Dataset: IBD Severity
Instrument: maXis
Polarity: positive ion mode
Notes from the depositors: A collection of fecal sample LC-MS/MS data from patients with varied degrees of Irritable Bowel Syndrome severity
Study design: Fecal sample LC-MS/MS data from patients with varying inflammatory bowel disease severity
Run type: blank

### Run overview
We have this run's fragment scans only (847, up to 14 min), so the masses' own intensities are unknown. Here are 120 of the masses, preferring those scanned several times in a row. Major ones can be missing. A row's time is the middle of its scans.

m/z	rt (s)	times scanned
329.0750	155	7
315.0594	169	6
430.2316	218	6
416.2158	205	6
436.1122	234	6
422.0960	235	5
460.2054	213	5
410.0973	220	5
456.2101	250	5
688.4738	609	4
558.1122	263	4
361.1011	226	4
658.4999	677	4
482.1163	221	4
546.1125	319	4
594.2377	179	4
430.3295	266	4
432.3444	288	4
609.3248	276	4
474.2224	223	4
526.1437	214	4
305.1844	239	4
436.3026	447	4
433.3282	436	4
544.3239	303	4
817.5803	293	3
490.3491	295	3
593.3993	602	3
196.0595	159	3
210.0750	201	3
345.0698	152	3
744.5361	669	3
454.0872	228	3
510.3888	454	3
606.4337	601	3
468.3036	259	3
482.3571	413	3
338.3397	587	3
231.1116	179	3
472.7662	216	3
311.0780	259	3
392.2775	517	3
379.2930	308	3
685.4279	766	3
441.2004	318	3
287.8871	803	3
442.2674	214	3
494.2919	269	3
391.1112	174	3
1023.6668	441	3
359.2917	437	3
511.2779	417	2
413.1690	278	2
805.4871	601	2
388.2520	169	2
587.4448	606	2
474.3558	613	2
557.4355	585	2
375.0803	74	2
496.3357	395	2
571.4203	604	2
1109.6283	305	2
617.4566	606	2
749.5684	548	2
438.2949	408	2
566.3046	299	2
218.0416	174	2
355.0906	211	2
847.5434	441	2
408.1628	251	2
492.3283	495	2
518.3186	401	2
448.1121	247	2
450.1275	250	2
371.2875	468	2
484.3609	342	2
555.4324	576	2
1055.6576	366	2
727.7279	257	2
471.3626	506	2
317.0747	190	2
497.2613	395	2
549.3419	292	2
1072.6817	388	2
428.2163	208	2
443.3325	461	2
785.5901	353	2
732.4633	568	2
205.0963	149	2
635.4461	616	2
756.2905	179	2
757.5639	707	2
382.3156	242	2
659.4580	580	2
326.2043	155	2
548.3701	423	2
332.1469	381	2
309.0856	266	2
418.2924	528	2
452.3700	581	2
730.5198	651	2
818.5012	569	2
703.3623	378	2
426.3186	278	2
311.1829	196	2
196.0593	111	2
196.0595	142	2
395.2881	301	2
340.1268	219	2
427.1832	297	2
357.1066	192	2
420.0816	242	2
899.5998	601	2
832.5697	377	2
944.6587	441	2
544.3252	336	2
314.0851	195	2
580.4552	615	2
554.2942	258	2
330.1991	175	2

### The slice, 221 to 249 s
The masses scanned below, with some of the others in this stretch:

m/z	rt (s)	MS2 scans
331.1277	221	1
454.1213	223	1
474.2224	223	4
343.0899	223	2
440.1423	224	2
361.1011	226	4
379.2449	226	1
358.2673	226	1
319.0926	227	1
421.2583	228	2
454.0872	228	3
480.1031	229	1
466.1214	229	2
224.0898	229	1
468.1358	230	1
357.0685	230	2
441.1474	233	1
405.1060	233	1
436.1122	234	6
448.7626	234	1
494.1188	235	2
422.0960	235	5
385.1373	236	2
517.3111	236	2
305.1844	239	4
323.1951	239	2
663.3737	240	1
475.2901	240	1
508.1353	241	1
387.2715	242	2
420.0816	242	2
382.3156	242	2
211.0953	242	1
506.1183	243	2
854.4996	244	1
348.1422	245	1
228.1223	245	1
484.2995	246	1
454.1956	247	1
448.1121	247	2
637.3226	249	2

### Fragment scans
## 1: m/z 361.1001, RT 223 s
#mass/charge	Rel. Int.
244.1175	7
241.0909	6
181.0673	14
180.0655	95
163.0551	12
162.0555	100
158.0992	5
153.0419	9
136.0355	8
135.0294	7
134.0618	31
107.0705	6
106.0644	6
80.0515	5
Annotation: Ion C17H17N2O7+, likely [M+H]+ of C17H16N2O7; structure open.
Peak assignments:
  106.0644 C7H8N+
  135.0294 C4H7O5+
  162.0555 C9H8NO2+
  180.0655 C9H10NO3+

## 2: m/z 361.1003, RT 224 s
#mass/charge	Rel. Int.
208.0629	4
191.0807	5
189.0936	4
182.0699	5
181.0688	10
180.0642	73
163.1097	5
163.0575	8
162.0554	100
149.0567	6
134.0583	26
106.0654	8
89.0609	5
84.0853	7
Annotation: Ion C17H17N2O7+, likely [M+H]+ of C17H16N2O7; structure open.
Peak assignments:
  106.0654 C7H8N+
  134.0583 C8H8NO+
  162.0554 C9H8NO2+
  180.0642 C9H10NO3+
  191.0807 C10H11N2O2+

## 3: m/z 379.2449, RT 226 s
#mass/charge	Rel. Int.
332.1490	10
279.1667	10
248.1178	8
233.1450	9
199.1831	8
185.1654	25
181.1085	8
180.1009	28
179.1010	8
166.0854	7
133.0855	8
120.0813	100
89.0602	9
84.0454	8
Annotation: Fragments with one fitting formula: 120.0813 C8H10N+, 89.0602 C4H9O2+. Commonly read as 120.0813 (phenylalanine immonium), though other structures fit. No formula scored well. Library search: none.

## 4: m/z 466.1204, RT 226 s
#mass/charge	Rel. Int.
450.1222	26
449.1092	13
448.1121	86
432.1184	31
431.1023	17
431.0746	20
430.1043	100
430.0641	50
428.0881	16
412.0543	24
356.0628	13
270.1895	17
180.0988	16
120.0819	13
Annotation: Neutral losses: H2O to 448.1121. No formula scored well. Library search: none.

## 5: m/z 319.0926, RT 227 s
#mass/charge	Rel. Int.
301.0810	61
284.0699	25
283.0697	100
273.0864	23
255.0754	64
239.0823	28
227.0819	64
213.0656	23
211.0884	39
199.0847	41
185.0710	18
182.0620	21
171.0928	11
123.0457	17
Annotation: Ion C15H15N2O6+, likely [M+H]+ of C15H14N2O6; structure open.
Peak assignments:
  185.0710 C11H9N2O+
  199.0847 C12H11N2O+
  213.0656 C12H9N2O2+
  227.0819 C13H11N2O2+ (loss of C2H4O4)
  239.0823 C14H11N2O2+ (loss of CH4O4)
  255.0754 C14H11N2O3+ (loss of CH2O2 + H2O)
  273.0864 C14H13N2O4+ (loss of CH2O2)
  283.0697 C15H11N2O4+ (loss of 2 H2O)
  301.0810 C15H13N2O5+ (loss of H2O)

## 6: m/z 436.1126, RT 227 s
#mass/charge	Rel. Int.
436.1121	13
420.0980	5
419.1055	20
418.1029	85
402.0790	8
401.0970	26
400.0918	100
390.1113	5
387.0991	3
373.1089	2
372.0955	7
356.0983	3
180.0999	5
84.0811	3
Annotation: Neutral losses: H2O to 418.1029, 2 H2O to 400.0918. Ranked ion formulas (unconfirmed): C23H19FN3O3S+ 0.25. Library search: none.

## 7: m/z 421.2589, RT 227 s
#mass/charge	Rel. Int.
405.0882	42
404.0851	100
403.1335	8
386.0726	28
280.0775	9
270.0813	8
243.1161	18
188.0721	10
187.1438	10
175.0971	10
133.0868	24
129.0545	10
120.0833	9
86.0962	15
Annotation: Fragments with one fitting formula: 86.0962 C5H12N+. Commonly read as 86.0962 (leucine or isoleucine immonium), though other structures fit. No formula scored well. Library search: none.

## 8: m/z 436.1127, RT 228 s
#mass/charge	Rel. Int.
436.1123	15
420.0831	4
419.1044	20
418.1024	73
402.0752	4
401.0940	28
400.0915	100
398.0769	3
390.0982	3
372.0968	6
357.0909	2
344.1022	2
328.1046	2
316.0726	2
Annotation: Neutral losses: H2O to 418.1024, 2 H2O to 400.0915. Ranked ion formulas (unconfirmed): C19H19FN3O8+ 0.75; C20H20F2N3O4S+ 0.25. If right, neutral C19H18FN3O8, [M+H]+. Assuming C19H19FN3O8+: fragments: 418.1024 C19H17FN3O7+, 400.0915 C19H15FN3O6+, 372.0968 C18H15FN3O5+. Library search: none.

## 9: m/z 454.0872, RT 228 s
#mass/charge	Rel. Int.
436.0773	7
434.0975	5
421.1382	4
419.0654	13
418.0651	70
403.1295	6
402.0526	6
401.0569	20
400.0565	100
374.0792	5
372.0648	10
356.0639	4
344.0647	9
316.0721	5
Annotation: Neutral losses: 2 H2O to 418.0651, 3 H2O to 400.0565. Ranked ion formulas (unconfirmed): C18H17FN3O10+ 0.15. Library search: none.

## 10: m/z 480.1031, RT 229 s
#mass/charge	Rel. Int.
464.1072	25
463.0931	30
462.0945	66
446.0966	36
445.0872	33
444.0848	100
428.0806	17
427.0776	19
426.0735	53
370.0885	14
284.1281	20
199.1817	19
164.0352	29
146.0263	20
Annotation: Best ion formula, uncertain: C22H23ClNO9+.
Peak assignments:
  284.1281 C17H18NO3+
  426.0735 C22H17ClNO6+ (loss of 3 H2O)
  444.0848 C22H19ClNO7+ (loss of 2 H2O)
  462.0945 C22H21ClNO8+ (loss of H2O)

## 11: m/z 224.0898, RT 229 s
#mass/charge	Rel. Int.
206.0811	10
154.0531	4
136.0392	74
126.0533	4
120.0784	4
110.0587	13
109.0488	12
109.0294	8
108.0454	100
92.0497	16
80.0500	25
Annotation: Ion C11H14NO4+, likely [M+H]+ of C11H13NO4; structure open. Class: Benzene and substituted derivatives.
Peak assignments:
  80.0500 C5H6N+
  92.0497 C6H6N+
  110.0587 C6H8NO+
  126.0533 C6H8NO2+ (loss of C5H6O2)
  136.0392 C7H6NO2+ (loss of C4H8O2)
  206.0811 C11H12NO3+ (loss of H2O)
Possible structures for C11H13NO4 [M+H]+ (probability):
  5-(butanoylamino)-2-hydroxybenzoic acid, CCCC(=O)Nc1ccc(O)c(C(=O)O)c1, p=48%
  2-hydroxy-5-(2-methylpropanoylamino)benzoic acid, CC(C)C(=O)Nc1ccc(O)c(C(=O)O)c1, p=6%
  something else, p=46%

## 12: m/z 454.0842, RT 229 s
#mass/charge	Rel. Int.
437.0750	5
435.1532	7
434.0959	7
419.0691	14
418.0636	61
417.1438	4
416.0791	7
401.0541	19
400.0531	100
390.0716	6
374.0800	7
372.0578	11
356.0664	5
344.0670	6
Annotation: Neutral losses: 2 H2O to 418.0636, 3 H2O to 400.0531. No formula scored well. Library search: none.

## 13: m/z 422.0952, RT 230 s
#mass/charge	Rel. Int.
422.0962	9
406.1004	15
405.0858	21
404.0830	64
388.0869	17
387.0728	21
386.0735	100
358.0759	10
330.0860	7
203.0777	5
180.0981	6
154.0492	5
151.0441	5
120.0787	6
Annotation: Best ion formula, uncertain: C21H16N3O7+.
Peak assignments:
  154.0492 C7H8NO3+
  330.0860 C19H12N3O3+ (loss of C2H4O4)
  386.0735 C21H12N3O5+ (loss of 2 H2O)
  404.0830 C21H14N3O6+ (loss of H2O)
  422.0962 C21H16N3O7+ (precursor)

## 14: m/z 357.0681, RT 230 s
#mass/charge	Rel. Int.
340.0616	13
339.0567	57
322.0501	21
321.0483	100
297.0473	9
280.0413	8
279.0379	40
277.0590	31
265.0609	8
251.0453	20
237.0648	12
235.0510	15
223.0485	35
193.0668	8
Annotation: Ion C17H13N2O7+, likely [M+H]+ of C17H12N2O7; structure open.
Peak assignments:
  223.0485 C13H7N2O2+
  237.0648 C14H9N2O2+
  265.0609 C15H9N2O3+ (loss of C2H4O4)
  277.0590 C16H9N2O3+ (loss of CH4O4)
  297.0473 C15H9N2O5+ (loss of C2H4O2)
  321.0483 C17H9N2O5+ (loss of 2 H2O)

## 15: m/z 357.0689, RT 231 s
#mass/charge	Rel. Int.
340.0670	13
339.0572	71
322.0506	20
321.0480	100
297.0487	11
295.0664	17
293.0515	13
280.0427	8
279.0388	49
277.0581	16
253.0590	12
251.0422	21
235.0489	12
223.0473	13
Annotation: Ion C17H13N2O7+, likely [M+H]+ of C17H12N2O7; structure open.
Peak assignments:
  223.0473 C10H9NO5+•
  253.0590 C14H9N2O3+
  277.0581 C16H9N2O3+ (loss of CH4O4)
  293.0515 C13H11NO7+•
  297.0487 C15H9N2O5+ (loss of C2H4O2)
  321.0480 C17H9N2O5+ (loss of 2 H2O)
  339.0572 C17H11N2O6+ (loss of H2O)
  340.0670 C17H12N2O6+•

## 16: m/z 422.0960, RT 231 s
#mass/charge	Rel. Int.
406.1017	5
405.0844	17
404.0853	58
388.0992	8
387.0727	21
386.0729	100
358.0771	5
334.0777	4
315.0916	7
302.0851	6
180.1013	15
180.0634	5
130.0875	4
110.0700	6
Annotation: Best ion formula, uncertain: C21H16N3O7+.
Peak assignments:
  110.0700 C5H8N3+
  180.0634 C9H10NO3+
  386.0729 C21H12N3O5+ (loss of 2 H2O)
  404.0853 C21H14N3O6+ (loss of H2O)

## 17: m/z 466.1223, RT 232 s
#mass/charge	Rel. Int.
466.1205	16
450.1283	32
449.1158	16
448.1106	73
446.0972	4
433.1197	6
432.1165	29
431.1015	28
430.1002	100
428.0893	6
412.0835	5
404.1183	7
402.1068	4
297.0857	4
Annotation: Formula only (level 4): C22H14F3N7O2, [M+H]+.
Peak assignments:
  430.1002 C22H11F3N7+ (loss of 2 H2O)
  448.1106 C22H13F3N7O+ (loss of H2O)
  466.1205 C22H15F3N7O2+ (precursor)

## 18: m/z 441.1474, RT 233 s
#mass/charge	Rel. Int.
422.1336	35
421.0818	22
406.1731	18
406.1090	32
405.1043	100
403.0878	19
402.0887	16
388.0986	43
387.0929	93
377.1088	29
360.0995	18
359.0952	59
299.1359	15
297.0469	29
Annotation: Ranked ion formulas (unconfirmed): C19H25N2O10+ 0.12. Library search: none.

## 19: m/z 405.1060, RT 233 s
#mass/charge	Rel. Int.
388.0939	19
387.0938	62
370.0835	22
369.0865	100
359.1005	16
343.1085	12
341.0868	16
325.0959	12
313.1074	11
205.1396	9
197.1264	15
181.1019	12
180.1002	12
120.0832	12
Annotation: Best ion formula, uncertain: C22H17N2O6+.
Peak assignments:
  325.0959 C21H13N2O2+ (loss of CH4O4)
  341.0868 C18H15NO6+•
  343.1085 C21H15N2O3+ (loss of CH2O3)
  359.1005 C21H15N2O4+ (loss of CH2O2)
  369.0865 C22H13N2O4+ (loss of 2 H2O)
  387.0938 C22H15N2O5+ (loss of H2O)

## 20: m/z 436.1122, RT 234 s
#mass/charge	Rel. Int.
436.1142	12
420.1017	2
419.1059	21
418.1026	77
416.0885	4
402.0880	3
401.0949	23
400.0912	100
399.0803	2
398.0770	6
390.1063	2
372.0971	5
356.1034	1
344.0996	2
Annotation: Neutral losses: H2O to 418.1026, 2 H2O to 400.0912. No formula scored well. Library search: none.

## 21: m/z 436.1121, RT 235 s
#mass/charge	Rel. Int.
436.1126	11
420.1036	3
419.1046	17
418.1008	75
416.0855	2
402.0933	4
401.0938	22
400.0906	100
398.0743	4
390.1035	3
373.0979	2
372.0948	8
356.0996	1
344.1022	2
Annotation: Neutral losses: H2O to 418.1008, 2 H2O to 400.0906. No formula scored well. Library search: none.

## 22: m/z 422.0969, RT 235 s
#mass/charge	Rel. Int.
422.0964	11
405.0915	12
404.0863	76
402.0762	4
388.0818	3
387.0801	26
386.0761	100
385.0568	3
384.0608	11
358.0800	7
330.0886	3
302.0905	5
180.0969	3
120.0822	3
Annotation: Best ion formula, uncertain: C21H16N3O7+.
Peak assignments:
  302.0905 C18H12N3O2+
  358.0800 C20H12N3O4+ (loss of CH2O2 + H2O)
  386.0761 C21H12N3O5+ (loss of 2 H2O)
  404.0863 C21H14N3O6+ (loss of H2O)
  422.0964 C21H16N3O7+ (precursor)

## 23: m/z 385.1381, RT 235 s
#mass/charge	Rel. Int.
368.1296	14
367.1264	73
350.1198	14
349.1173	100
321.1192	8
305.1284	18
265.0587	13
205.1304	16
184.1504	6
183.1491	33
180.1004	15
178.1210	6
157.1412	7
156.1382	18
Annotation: Neutral losses: H2O to 367.1264, 2 H2O to 349.1173. No formula scored well. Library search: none.

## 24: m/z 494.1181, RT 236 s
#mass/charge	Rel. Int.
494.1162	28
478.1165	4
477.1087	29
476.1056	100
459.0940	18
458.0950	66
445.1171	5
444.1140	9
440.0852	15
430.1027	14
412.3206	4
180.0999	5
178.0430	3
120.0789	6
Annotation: Neutral losses: 3 H2O to 440.0852, CH2O2 + H2O to 430.1027. No formula scored well. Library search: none.

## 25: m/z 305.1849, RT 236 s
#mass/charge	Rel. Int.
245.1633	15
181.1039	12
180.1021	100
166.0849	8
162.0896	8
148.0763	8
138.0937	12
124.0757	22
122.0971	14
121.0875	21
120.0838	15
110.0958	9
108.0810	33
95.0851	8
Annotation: Best ion formula, uncertain: C17H25N2O3+.
Peak assignments:
  95.0851 C7H11+
  108.0810 C7H10N+
  110.0958 C7H12N+
  121.0875 C8H11N+•
  122.0971 C8H12N+
  124.0757 C7H10NO+
  148.0763 C9H10NO+
  162.0896 C10H12NO+
  166.0849 C9H12NO2+
  180.1021 C10H14NO2+
  245.1633 C15H21N2O+ (loss of C2H4O2)

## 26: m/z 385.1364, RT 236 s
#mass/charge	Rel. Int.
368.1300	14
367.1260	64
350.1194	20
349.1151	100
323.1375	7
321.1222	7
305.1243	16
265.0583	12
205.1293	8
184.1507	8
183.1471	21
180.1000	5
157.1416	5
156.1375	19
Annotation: Neutral losses: H2O to 367.1260, 2 H2O to 349.1151. Ranked ion formulas (unconfirmed): C18H20F3N2O4+ 0.42; C18H22N2NaO6+ 0.10. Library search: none.

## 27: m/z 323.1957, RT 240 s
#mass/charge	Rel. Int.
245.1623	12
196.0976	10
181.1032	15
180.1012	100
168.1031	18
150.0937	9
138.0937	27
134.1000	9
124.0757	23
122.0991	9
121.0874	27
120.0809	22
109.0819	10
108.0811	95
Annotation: Fragments with one fitting formula: 120.0809 C8H10N+, 108.0811 C7H10N+. Commonly read as 120.0809 (phenylalanine immonium), though other structures fit. Ranked ion formulas (unconfirmed): C17H27N2O4+ 0.15. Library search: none.

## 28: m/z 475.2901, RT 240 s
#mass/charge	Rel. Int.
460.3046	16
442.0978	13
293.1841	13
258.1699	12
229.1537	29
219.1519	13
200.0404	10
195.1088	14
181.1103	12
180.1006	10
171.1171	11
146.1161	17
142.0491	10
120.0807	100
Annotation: Fragments with one fitting formula: 171.1171 C13H15+, 142.0491 C6H8NO3+, 120.0807 C8H10N+. Commonly read as 120.0807 (phenylalanine immonium), though other structures fit. No formula scored well. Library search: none.

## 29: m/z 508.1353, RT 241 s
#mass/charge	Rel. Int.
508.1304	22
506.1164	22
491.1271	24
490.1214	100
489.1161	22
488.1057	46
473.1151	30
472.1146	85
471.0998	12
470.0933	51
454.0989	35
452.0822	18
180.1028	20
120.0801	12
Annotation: Neutral losses: 2 H2O to 472.1146. Fragments with one fitting formula: 120.0801 C8H10N+. No formula scored well. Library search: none.

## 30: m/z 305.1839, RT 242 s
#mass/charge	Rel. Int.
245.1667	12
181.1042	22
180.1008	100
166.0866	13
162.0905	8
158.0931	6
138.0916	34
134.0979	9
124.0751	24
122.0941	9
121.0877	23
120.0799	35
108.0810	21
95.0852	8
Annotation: Best ion formula, uncertain: C17H25N2O3+.
Peak assignments:
  95.0852 C7H11+
  108.0810 C7H10N+
  120.0799 C8H10N+
  121.0877 C8H11N+•
  124.0751 C7H10NO+
  138.0916 C8H12NO+
  162.0905 C10H12NO+
  166.0866 C9H12NO2+
  180.1008 C10H14NO2+

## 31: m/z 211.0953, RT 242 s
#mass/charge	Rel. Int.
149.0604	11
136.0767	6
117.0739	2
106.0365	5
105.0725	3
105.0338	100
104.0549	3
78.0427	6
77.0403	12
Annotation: Best ion formula, uncertain: C11H15O4+. The call may need more than this one scan.
Peak assignments:
  105.0338 C7H5O+
Possible structures for C11H14O4 [M+H]+ (probability):
  2-(2-Hydroxyethoxy)ethyl benzoate, O=C(OCCOCCO)c1ccccc1, p=46%
  something else, p=54%

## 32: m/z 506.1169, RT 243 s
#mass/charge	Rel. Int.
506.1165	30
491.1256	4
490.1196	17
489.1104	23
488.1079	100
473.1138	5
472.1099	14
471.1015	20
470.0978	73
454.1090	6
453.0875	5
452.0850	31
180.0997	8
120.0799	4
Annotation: Neutral losses: H2O to 488.1079, 2 H2O to 470.0978, 3 H2O to 452.0850. No formula scored well. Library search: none.

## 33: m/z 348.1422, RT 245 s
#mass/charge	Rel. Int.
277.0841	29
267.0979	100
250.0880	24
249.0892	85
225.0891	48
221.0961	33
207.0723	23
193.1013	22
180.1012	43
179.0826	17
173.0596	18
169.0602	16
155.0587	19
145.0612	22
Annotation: Ion formula C18H22NO6+; adduct and structure open.

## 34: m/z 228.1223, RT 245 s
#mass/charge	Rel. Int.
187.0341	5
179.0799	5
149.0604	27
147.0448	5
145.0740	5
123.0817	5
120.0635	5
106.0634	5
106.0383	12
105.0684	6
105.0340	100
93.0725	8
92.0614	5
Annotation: Best ion formula, uncertain: C11H18NO4+. The call may need more than this one scan.
Peak assignments:
  105.0340 C7H5O+
  105.0684 C8H9+
Possible structures for C11H14O4 [M+NH4]+ (probability):
  2-(2-Hydroxyethoxy)ethyl benzoate, O=C(OCCOCCO)c1ccccc1, p=44%
  something else, p=56%

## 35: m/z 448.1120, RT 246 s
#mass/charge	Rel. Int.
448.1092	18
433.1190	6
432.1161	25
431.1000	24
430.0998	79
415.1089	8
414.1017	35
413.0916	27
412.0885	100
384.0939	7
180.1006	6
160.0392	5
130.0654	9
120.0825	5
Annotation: Formula C16H14FN9O6 ([M+H]+), rings plus double bonds: 14. No structure assigned.
Peak assignments:
  384.0939 C15H11FN9O3+ (loss of CH2O2 + H2O)
  412.0885 C16H11FN9O4+ (loss of 2 H2O)
  414.1017 C16H14N8O6+•
  415.1089 C16H15N8O6+ (loss of FN)
  430.0998 C16H13FN9O5+ (loss of H2O)
  448.1092 C16H15FN9O6+ (precursor)

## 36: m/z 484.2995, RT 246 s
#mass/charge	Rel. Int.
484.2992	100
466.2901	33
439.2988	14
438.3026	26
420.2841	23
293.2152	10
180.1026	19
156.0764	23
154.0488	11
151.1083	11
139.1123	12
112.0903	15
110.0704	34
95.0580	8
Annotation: Neutral losses: H2O to 466.2901, CH2O2 + H2O to 420.2841. Fragments with one fitting formula: 139.1123 C9H15O+. No formula scored well. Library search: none.

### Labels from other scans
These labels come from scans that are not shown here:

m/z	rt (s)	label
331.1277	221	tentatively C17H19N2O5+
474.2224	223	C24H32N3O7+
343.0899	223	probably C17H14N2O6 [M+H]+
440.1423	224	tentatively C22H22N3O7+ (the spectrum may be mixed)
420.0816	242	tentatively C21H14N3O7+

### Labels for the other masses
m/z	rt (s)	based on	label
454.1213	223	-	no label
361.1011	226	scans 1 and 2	probably C17H16N2O7 [M+H]+
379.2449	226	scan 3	no label
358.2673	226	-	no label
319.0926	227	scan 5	probably C15H14N2O6 [M+H]+
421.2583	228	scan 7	no label
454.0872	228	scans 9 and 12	no label
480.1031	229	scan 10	tentatively C22H23ClNO9+
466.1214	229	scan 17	probably C22H14F3N7O2 [M+H]+
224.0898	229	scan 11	probably C11H13NO4 [M+H]+
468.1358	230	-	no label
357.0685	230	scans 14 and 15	probably C17H12N2O7 [M+H]+
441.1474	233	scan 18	no label
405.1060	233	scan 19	tentatively C22H17N2O6+
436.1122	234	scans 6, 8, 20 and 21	no label
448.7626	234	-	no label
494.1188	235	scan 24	no label
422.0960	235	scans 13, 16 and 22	tentatively C21H16N3O7+
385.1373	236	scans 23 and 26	no label
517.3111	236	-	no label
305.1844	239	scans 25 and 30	tentatively C17H25N2O3+
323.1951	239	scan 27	no label
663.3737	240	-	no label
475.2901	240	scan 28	no label
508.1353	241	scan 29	no label
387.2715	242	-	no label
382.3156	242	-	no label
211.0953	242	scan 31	tentatively C11H15O4+
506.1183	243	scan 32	no label
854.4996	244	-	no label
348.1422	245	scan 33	probably C18H22NO6+
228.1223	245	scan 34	tentatively C11H18NO4+
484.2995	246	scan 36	no label
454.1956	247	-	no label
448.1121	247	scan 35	probably C16H14FN9O6 [M+H]+
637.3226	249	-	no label